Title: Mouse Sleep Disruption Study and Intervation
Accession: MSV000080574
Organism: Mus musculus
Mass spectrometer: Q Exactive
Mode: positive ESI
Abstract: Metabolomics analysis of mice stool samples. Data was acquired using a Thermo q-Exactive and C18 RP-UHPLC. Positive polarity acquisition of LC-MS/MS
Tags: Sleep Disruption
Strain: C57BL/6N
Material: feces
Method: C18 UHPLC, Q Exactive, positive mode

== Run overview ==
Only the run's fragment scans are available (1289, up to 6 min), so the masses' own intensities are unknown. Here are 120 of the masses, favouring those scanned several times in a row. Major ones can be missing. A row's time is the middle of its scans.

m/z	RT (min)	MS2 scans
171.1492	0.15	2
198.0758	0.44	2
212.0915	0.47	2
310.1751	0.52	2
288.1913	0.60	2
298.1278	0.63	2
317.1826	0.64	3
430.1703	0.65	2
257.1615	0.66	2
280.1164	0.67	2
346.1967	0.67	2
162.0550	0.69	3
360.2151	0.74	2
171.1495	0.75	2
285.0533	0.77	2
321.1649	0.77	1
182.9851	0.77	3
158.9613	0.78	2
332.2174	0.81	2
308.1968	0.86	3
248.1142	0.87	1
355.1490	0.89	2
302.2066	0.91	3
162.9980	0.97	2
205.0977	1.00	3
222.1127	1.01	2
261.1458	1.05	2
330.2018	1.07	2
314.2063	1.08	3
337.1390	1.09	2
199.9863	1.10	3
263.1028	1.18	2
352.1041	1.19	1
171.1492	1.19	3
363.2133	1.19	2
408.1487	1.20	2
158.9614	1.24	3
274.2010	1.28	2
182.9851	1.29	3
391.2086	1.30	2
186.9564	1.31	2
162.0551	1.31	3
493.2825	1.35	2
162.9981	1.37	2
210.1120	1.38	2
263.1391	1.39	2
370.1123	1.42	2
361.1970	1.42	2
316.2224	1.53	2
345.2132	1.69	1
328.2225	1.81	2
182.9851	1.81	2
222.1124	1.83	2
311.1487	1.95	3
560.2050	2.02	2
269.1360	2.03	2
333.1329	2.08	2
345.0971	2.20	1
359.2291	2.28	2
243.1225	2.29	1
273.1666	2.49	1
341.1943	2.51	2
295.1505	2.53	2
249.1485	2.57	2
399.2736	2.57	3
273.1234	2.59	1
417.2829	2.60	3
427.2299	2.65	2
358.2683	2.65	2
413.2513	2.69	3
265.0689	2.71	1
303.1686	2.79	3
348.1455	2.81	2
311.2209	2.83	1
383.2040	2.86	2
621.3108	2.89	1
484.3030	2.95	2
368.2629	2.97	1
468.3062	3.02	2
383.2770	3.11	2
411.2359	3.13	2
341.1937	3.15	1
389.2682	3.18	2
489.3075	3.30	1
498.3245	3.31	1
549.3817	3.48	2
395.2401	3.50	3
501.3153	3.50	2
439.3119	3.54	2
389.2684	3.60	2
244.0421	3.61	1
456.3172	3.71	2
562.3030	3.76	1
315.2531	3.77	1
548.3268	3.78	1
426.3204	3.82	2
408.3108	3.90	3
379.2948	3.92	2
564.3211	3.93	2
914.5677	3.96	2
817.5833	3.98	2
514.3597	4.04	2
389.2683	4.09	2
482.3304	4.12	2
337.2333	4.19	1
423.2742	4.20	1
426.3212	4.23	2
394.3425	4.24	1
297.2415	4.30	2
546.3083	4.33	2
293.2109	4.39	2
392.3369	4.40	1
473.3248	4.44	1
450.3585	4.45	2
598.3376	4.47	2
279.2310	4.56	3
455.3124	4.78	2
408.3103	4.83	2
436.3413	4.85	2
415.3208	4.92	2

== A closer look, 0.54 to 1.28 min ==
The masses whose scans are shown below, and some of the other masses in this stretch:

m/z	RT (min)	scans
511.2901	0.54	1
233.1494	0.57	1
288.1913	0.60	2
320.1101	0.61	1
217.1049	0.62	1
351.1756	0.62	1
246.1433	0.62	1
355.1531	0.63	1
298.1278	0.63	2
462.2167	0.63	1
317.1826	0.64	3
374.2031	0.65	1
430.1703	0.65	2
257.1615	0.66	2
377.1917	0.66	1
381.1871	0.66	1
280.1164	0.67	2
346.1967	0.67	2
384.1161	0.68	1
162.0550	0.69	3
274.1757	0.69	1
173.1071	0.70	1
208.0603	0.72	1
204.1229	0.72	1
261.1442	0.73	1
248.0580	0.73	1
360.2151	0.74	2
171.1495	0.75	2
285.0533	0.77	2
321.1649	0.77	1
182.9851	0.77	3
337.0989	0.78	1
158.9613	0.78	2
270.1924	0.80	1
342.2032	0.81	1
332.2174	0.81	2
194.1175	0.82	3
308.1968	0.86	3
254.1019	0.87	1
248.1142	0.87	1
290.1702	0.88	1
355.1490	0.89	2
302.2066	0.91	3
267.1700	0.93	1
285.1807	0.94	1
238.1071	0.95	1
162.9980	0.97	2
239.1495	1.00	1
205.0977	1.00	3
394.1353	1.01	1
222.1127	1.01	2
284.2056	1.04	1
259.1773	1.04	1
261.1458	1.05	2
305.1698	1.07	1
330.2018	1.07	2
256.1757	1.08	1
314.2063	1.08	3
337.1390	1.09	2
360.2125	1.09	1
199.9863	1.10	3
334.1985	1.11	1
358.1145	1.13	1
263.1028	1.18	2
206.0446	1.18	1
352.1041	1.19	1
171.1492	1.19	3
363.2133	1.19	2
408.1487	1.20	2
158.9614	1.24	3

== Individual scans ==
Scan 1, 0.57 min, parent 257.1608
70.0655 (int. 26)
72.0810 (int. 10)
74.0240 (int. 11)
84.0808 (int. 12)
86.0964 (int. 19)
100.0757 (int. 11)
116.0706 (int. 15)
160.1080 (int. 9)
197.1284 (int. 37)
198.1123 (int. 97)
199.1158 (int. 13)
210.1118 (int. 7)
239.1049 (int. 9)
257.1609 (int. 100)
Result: Assigned product ions: 198.1123 C10H16NO3+, 197.1284 C10H17N2O2+, 116.0706 C5H10NO2+, 86.0964 C5H12N+, 84.0808 C5H10N+, 70.0655 C4H8N+. Likely formula C11H20N4O3 ([M+H]+, ion C11H21N4O3+).
Possible structures for C11H20N4O3 [M+H]+ (probability): 0.20 N=C(N)NCCCCC(=O)N1CCCC1C(=O)O (in silico); 0.80 none of these

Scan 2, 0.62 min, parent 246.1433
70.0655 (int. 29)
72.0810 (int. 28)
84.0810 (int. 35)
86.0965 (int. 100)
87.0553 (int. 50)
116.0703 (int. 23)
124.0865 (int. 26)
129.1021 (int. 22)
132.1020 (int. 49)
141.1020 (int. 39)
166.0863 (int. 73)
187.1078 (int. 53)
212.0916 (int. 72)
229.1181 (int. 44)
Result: Assigned product ions: 166.0863 C9H12NO2+, 86.0965 C5H12N+. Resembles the [M+H]+ spectrum of aspartylleucine (CC(C)CC(NC(=O)C(N)CC(=O)O)C(=O)O, m/z 247.1288); the precursor differs by +HN -O. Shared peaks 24, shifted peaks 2. Ion C10H20N3O4+, neutral C10H19N3O4. The link is tentative.

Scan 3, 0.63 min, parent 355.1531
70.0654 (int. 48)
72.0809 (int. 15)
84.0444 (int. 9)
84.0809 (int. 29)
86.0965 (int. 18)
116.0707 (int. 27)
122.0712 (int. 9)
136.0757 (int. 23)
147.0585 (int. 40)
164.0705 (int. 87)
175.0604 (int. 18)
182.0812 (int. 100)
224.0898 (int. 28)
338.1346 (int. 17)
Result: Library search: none. Formula: undetermined. Low-mass fragments fit 116.0707 C5H10NO2+, 86.0965 C5H12N+, 84.0809 C5H10N+, 72.0809 C4H10N+, 70.0654 C4H8N+.

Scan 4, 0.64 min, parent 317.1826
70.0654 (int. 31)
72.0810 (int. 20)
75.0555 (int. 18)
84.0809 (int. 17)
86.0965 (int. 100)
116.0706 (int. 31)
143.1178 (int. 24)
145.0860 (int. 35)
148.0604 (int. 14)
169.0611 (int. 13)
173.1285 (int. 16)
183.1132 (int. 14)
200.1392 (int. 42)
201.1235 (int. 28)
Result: Fragment formulas: 200.1392 C9H18N3O2+, 145.0860 C7H13O3+, 86.0965 C5H12N+, 70.0654 C4H8N+. Likely formula C13H24N4O5 ([M+H]+, ion C13H25N4O5+).

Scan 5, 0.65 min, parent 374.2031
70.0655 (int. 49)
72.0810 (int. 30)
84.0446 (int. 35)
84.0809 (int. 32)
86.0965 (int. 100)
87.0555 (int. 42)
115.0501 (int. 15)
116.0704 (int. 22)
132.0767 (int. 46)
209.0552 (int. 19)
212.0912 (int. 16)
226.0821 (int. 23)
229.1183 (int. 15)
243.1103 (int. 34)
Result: Peaks explained: 86.0965 C5H12N+, 70.0655 C4H8N+. Likely formula C15H27N5O6 ([M+H]+, ion C15H28N5O6+). Likely class: Polypeptides.
Possible structures for C15H27N5O6 [M+H]+ (probability): 0.09 Asn-Gln-Ile, CCC(C)C(NC(=O)C(CCC(N)=O)NC(=O)C(N)CC(N)=O)C(=O)O; 0.07 Asn-Gln-Leu, CC(C)CC(NC(=O)C(CCC(N)=O)NC(=O)C(N)CC(N)=O)C(=O)O; 0.84 none of these

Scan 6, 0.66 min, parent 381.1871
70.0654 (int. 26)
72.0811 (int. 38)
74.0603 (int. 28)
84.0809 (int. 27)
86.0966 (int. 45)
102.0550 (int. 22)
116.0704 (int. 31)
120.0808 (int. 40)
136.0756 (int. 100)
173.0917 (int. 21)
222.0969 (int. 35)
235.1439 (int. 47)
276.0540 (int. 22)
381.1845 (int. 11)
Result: Likely formula C15H28N2O9 ([M+H]+, ion C15H29N2O9+). A better scan would help confirm this.

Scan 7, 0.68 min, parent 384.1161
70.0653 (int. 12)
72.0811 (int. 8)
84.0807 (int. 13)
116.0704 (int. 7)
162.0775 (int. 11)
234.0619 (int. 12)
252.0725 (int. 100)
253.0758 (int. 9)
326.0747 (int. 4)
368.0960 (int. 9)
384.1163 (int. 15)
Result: Level 3: C14H17N5O8 | [M+H]+ | S-N6-succinyladenosine or isomer | O=C(O)C(CC(=O)O)Nc1ncnc2c1ncn2C1OC(CO)C(O)C1O

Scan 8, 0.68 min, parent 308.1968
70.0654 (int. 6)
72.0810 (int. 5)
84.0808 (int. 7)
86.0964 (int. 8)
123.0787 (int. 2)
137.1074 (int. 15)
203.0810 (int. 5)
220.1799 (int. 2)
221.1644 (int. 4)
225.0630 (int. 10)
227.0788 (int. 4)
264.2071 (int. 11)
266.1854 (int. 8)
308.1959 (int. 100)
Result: The ion is C16H26N3O3+. A better scan would help confirm this.

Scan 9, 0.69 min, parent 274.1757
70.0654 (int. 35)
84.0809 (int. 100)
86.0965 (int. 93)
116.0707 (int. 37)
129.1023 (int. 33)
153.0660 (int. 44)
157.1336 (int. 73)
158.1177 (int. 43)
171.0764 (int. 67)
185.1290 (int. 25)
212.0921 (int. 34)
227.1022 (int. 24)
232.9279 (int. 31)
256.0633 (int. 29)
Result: Assigned product ions: 171.0764 C7H11N2O3+, 157.1336 C8H17N2O+, 86.0965 C5H12N+, 84.0809 C5H10N+. Likely formula C12H23N3O4 ([M+H]+, ion C12H24N3O4+).

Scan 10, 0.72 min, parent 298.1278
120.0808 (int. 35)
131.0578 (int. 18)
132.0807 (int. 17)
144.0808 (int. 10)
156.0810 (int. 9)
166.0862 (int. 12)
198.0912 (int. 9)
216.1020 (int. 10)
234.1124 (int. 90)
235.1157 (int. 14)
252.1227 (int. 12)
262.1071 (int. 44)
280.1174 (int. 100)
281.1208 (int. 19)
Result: Peaks explained: 280.1174 C14H18NO5+, 262.1071 C14H16NO4+, 252.1227 C13H18NO4+, 234.1124 C13H16NO3+, 132.0807 C9H10N+, 120.0808 C8H10N+. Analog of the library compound (O=CC(NC(Cc1ccccc1)C(=O)O)C(O)C(O)C(O)CO); mass difference -30.0106, -CH2O. (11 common, 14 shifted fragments) So [M+H]+ of C14H19NO6. The scaffold is a hypothesis.

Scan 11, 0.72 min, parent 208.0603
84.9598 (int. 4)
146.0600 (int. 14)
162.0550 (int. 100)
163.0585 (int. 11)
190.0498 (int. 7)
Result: Likely formula C10H9NO4 ([M+H]+, ion C10H10NO4+).

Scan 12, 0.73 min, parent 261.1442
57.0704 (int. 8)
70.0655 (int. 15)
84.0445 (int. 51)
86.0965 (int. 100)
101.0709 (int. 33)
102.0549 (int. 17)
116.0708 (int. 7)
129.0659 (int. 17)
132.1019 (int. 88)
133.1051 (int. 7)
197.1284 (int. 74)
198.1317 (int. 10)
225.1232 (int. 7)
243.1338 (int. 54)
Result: Likely formula C11H20N2O5 ([M+H]+, ion C11H21N2O5+). Likely class: Carboxylic acids and derivatives.
Possible structures for C11H20N2O5 [M+H]+ (probability): 0.19 Glu-Leu, CC(C)CC(NC(=O)C(N)CCC(=O)O)C(=O)O; 0.10 glutamylisoleucine, CCC(C)C(NC(=O)C(N)CCC(=O)O)C(=O)O; 0.71 none of these

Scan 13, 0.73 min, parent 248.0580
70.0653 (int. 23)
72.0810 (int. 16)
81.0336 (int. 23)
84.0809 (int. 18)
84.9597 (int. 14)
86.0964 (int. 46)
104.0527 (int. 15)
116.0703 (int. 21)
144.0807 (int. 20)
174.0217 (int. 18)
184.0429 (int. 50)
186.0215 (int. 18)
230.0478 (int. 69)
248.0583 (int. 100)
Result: Fragment formulas: 230.0478 C9H12NO4S+, 184.0429 C8H10NO2S+, 116.0703 C5H10NO2+, 86.0964 C5H12N+, 81.0336 C5H5O+, 70.0653 C4H8N+. Likely formula C9H13NO5S ([M+H]+, ion C9H14NO5S+). Likely class: Carboxylic acids and derivatives.

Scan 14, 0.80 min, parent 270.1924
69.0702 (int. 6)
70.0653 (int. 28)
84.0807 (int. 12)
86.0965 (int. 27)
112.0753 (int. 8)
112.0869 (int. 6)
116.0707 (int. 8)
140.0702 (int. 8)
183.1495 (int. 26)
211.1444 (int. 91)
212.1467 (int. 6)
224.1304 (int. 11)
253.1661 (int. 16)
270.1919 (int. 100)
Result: Peaks explained: 253.1661 C12H21N4O2+, 211.1444 C11H19N2O2+, 183.1495 C10H19N2O+, 86.0965 C5H12N+, 84.0807 C5H10N+, 70.0653 C4H8N+. Likely formula C12H23N5O2 ([M+H]+, ion C12H24N5O2+). Likely class: Carboxylic acids and derivatives.
Possible structures for C12H23N5O2 [M+H]+ (probability): 0.19 cyclo(L-Leu-Arg), CC(C)CC1NC(=O)C(CCCNC(=N)N)NC1=O; 0.07 CCC(C)C1NC(=O)C(CCCNC(=N)N)NC1=O (in silico); 0.74 none of these

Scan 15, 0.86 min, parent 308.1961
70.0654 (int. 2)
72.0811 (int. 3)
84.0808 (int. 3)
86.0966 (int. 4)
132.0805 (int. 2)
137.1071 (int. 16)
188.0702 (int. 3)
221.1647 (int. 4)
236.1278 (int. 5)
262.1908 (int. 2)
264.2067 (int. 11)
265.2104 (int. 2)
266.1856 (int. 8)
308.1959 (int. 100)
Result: Fragment formulas: 266.1856 C14H24N3O2+, 264.2067 C15H26N3O+, 236.1278 C13H18NO3+, 221.1647 C13H21N2O+, 137.1071 C8H13N2+, 86.0966 C5H12N+. The ion is C16H26N3O3+.

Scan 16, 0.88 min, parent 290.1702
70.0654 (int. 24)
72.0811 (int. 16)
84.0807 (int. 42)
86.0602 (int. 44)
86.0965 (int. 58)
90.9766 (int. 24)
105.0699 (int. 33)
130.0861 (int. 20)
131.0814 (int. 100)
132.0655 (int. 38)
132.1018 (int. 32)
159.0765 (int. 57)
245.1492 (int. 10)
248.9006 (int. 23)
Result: Likely formula C12H23N3O5 ([M+H]+, ion C12H24N3O5+). A better scan would help confirm this.
Possible structures for C12H23N3O5 [M+H]+ (probability): 0.06 Thr-Gly-Leu, CC(C)CC(NC(=O)CNC(=O)C(N)C(C)O)C(=O)O; 0.04 Thr-Gly-Ile, CCC(C)C(NC(=O)CNC(=O)C(N)C(C)O)C(=O)O; 0.90 none of these

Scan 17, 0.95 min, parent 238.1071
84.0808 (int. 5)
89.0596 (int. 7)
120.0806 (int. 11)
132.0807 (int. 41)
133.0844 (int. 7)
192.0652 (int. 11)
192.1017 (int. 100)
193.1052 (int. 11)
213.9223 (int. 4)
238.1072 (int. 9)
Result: Assigned ions: 192.1017 C11H14NO2+, 192.0652 C10H10NO3+, 132.0807 C9H10N+. Likely formula C12H15NO4 ([M+H]+, ion C12H16NO4+). Likely class: Carboxylic acids and derivatives.

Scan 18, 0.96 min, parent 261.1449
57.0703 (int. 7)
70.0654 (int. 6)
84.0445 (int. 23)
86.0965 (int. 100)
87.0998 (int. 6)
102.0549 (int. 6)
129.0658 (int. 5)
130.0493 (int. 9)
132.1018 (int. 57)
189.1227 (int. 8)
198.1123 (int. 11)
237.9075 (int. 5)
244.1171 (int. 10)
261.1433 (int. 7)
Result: The precursor loses C5H7NO3 (pyroglutamic acid) to 132.1018. Diagnostic: 86.0965 leucine/isoleucine immonium. Formula C11H20N2O5, ion [M+H]+. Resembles gamma-Glutamylleucine (CC(C)CC(NC(=O)CCC(N)C(=O)O)C(=O)O) but not peak for peak; possibly an isomer.

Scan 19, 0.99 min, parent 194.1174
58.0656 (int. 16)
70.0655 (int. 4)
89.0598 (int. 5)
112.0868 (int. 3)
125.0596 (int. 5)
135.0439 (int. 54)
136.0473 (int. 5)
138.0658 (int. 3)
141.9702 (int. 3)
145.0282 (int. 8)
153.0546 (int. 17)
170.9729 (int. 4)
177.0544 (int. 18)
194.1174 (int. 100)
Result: Fragments: 135.0439 C8H7O2+, 125.0596 C7H9O2+, 58.0656 C3H8N+. Likely formula C11H15NO2 ([M+H]+, ion C11H16NO2+).

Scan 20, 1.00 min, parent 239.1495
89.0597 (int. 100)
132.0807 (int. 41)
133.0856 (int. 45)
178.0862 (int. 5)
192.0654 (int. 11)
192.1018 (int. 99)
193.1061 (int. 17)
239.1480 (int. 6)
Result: Assigned product ions: 133.0856 C6H13O3+, 89.0597 C4H9O2+. Likely pentaethylene glycol, OCCOCCOCCOCCOCCO (C10H22O6, [M+H]+).

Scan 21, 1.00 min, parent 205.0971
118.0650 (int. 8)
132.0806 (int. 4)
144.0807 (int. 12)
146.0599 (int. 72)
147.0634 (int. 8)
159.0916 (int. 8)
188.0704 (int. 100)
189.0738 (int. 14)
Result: Fragment formulas: 188.0704 C11H10NO2+, 146.0599 C9H8NO+. C11H12N2O2, seen as [M+H]+. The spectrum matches Tryptophan, NC(Cc1c[nH]c2ccccc12)C(=O)O (MSI level 2). Could also be O=C(O)CNCc1c[nH]c2ccccc12. Class: Indoles and derivatives.

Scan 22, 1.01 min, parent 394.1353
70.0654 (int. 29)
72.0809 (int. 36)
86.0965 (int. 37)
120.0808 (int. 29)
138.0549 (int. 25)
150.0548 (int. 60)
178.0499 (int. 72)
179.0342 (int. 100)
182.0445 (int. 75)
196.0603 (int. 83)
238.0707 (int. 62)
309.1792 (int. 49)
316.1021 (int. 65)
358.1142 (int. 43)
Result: Assigned ions: 196.0603 C9H10NO4+, 182.0445 C8H8NO4+, 179.0342 C9H7O4+. Likely formula C15H23NO11 ([M+H]+, ion C15H24NO11+).
Possible structures for C15H23NO11 [M+H]+ (probability): 0.24 CC(=O)NC1C(O)CC(O)(C(=O)O)OC1C(OC(C)=O)C(O)COC(C)=O; 0.07 CC(=O)NC1C(O)CC(O)(C(=O)O)OC1C(O)C(COC(C)=O)OC(C)=O; 0.04 CC(=O)NC(C(O)CC(=O)C(=O)O)C(O)C(OC(C)=O)C(O)COC(C)=O; 0.65 none of these

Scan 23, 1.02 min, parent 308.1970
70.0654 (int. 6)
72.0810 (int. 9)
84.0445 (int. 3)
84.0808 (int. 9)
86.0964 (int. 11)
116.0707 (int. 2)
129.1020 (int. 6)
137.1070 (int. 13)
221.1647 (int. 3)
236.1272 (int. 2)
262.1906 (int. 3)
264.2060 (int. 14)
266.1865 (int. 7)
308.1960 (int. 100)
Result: Assigned product ions: 266.1865 C14H24N3O2+, 264.2060 C15H26N3O+, 137.1070 C8H13N2+, 86.0964 C5H12N+, 84.0808 C5H10N+, 72.0810 C4H10N+. Likely formula C16H25N3O3 ([M+H]+, ion C16H26N3O3+).

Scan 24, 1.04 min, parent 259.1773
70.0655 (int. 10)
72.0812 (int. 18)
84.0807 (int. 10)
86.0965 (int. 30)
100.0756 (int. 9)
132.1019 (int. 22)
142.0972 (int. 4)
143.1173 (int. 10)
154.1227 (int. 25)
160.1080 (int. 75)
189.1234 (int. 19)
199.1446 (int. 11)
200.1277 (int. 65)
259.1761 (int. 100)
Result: Likely formula C11H22N4O3 ([M+H]+, ion C11H23N4O3+). Likely class: Carboxylic acids and derivatives.
Possible structures for C11H22N4O3 [M+H]+ (probability): 0.19 CC(C)C(NC(=O)CCCCNC(=N)N)C(=O)O (in silico); 0.81 none of these

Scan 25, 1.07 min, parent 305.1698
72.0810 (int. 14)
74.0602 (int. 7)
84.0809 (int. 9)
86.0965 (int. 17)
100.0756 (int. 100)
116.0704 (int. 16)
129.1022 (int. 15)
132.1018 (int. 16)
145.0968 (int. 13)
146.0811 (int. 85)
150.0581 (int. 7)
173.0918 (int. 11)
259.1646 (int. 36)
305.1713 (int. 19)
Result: Peaks explained: 259.1646 C12H23N2O4+, 146.0811 C6H12NO3+, 100.0756 C5H10NO+. Likely formula C13H24N2O6 ([M+H]+, ion C13H25N2O6+). Likely class: Carboxylic acids and derivatives.
Possible structures for C13H24N2O6 [M+H]+ (probability): 0.05 CCC(C)C(NC(=O)C(NC(C)C(=O)O)C(C)O)C(=O)O (in silico); 0.05 CCC(C)C(NC(=O)C(C)NC(C(=O)O)C(C)O)C(=O)O (in silico); 0.90 none of these

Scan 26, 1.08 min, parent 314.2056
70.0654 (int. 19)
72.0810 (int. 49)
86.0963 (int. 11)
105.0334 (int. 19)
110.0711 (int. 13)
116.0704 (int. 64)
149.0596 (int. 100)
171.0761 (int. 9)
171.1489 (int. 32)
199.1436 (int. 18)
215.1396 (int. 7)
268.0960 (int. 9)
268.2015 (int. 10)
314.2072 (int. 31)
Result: Fragment formulas: 149.0596 C9H9O2+, 116.0704 C5H10NO2+. Likely formula C15H27N3O4 ([M+H]+, ion C15H28N3O4+).
Possible structures for C15H27N3O4 [M+H]+ (probability): 0.28 Val-Val-Pro, CC(C)C(N)C(=O)NC(C(=O)N1CCCC1C(=O)O)C(C)C; 0.72 none of these

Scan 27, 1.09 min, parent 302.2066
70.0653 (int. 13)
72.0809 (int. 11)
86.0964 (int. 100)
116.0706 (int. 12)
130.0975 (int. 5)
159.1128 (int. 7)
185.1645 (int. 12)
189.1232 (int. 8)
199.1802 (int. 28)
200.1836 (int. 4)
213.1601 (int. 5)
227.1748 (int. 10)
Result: Assigned product ions: 199.1802 C11H23N2O+, 86.0964 C5H12N+. Level 3: related to the [M+H]+ ion of H-Leu-Ile-OH, CCC(C)C(NC(=O)C(N)CC(C)C)C(=O)O, with +C2H3NO (+57.0215 Da). (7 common, 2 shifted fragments) Formula C14H27N3O4, [M+H]+. Treat the relationship as a lead only.

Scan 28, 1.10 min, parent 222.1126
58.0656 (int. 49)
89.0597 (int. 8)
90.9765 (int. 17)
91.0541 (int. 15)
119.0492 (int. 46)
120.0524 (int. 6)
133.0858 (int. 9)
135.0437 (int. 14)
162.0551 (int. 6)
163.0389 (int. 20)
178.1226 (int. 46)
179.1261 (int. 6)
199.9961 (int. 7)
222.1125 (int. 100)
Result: Assigned product ions: 178.1226 C11H16NO+, 58.0656 C3H8N+. The ion is C12H16NO3+.
Possible structures for C12H16NO3 [M]+ (probability): 0.09 C[N+](C)(C)CC(=O)c1ccc(C(=O)O)cc1 (in silico); 0.07 C[N+](C)(C)C(C(=O)O)C(=O)c1ccccc1 (in silico); 0.84 none of these

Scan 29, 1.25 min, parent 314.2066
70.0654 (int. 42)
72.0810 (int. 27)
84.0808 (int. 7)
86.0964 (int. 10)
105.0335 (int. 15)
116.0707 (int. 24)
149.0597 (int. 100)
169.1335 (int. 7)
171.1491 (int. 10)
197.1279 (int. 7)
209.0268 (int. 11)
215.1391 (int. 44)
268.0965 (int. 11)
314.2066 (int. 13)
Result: Fragments: 215.1391 C10H19N2O3+, 149.0597 C9H9O2+. Likely formula C15H27N3O4 ([M+H]+, ion C15H28N3O4+).
Possible structures for C15H27N3O4 [M+H]+ (probability): 0.19 Val-Val-Pro, CC(C)C(N)C(=O)NC(C(=O)N1CCCC1C(=O)O)C(C)C; 0.14 Val-Pro-Val, CC(C)C(N)C(=O)N1CCCC1C(=O)NC(C(=O)O)C(C)C; 0.05 Pro-Val-Val, CC(C)C(NC(=O)C(NC(=O)C1CCCN1)C(C)C)C(=O)O; 0.62 none of these

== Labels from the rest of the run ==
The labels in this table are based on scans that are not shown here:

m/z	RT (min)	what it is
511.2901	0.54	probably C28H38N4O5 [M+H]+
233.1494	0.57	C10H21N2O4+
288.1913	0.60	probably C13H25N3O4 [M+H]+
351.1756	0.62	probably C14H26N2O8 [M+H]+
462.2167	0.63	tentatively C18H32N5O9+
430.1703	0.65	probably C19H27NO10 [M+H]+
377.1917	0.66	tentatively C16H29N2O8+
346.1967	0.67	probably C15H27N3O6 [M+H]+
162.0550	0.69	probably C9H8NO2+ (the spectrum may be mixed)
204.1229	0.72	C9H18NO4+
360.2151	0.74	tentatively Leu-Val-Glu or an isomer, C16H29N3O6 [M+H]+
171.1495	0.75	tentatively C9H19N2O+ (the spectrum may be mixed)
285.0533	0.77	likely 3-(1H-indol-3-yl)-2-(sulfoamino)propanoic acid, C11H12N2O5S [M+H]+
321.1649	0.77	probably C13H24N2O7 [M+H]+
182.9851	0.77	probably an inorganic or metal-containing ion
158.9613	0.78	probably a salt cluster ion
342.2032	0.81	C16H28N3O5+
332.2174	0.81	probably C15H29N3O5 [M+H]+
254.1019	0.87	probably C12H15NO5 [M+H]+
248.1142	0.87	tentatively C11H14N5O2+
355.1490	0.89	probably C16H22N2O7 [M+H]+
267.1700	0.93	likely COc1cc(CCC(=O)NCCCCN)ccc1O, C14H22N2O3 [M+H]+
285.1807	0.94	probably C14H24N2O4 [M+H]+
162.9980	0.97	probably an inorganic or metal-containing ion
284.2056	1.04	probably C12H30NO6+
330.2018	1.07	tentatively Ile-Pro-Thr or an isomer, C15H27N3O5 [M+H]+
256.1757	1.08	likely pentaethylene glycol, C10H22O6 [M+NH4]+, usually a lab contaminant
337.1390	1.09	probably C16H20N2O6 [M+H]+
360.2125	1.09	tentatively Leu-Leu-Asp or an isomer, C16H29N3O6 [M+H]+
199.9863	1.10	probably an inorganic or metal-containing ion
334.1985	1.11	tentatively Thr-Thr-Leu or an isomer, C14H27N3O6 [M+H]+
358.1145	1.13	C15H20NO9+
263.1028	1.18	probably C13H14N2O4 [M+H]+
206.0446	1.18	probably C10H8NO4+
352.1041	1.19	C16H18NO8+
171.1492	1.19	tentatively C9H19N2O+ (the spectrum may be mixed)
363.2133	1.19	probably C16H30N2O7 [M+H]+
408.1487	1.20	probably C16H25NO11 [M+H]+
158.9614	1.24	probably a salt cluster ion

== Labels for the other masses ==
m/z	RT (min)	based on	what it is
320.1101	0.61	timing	probably [M+Na]+ of the molecule that gives 298.1278 (C14H19NO6)
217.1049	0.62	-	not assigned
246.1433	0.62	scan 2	probably C10H19N3O4 [M+H]+
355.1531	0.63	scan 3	not assigned
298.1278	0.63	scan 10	probably C14H19NO6 [M+H]+
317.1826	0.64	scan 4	probably C13H24N4O5 [M+H]+
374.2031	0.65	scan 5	probably C15H27N5O6 [M+H]+
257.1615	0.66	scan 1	probably C11H20N4O3 [M+H]+
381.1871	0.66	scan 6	probably C15H28N2O9 [M+H]+
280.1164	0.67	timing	probably [M+H-H2O]+ of the molecule that gives 298.1278 (C14H19NO6)
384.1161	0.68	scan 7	tentatively S-N6-succinyladenosine or an isomer, C14H17N5O8 [M+H]+
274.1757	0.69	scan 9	probably C12H23N3O4 [M+H]+
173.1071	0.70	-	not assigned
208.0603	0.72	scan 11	probably C10H9NO4 [M+H]+
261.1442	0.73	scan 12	probably C11H20N2O5 [M+H]+
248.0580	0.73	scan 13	probably C9H13NO5S [M+H]+
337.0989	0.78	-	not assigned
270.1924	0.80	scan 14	probably C12H23N5O2 [M+H]+
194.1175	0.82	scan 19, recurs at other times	probably C11H15NO2 [M+H]+ (perhaps background, or a peak's tail)
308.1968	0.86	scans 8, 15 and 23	probably C16H25N3O3 [M+H]+
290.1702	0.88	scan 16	probably C12H23N3O5 [M+H]+
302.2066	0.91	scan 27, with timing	probably [M+NH4]+ of the molecule that gives 285.1807 (C14H24N2O4)
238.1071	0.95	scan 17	probably C12H15NO4 [M+H]+
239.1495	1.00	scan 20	likely pentaethylene glycol, C10H22O6 [M+H]+, usually a lab contaminant
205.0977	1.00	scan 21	putatively Tryptophan or an isomer, C11H12N2O2 [M+H]+
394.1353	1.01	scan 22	probably C15H23NO11 [M+H]+
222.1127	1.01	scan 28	C12H16NO3+
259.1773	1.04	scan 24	probably C11H22N4O3 [M+H]+
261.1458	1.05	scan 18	tentatively gamma-Glutamylleucine or an isomer, C11H20N2O5 [M+H]+
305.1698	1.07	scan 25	probably C13H24N2O6 [M+H]+
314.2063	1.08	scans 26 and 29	probably C15H27N3O4 [M+H]+

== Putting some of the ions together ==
- At 0.63 min, 3 masses probably come from one molecule, C14H19NO6: 298.1278 [M+H]+, 320.1101 [M+Na]+ and 280.1164 [M+H-H2O]+.
- At 0.94 min, 2 masses probably come from one molecule, C14H24N2O4: 285.1807 [M+H]+ and 302.2066 [M+NH4]+.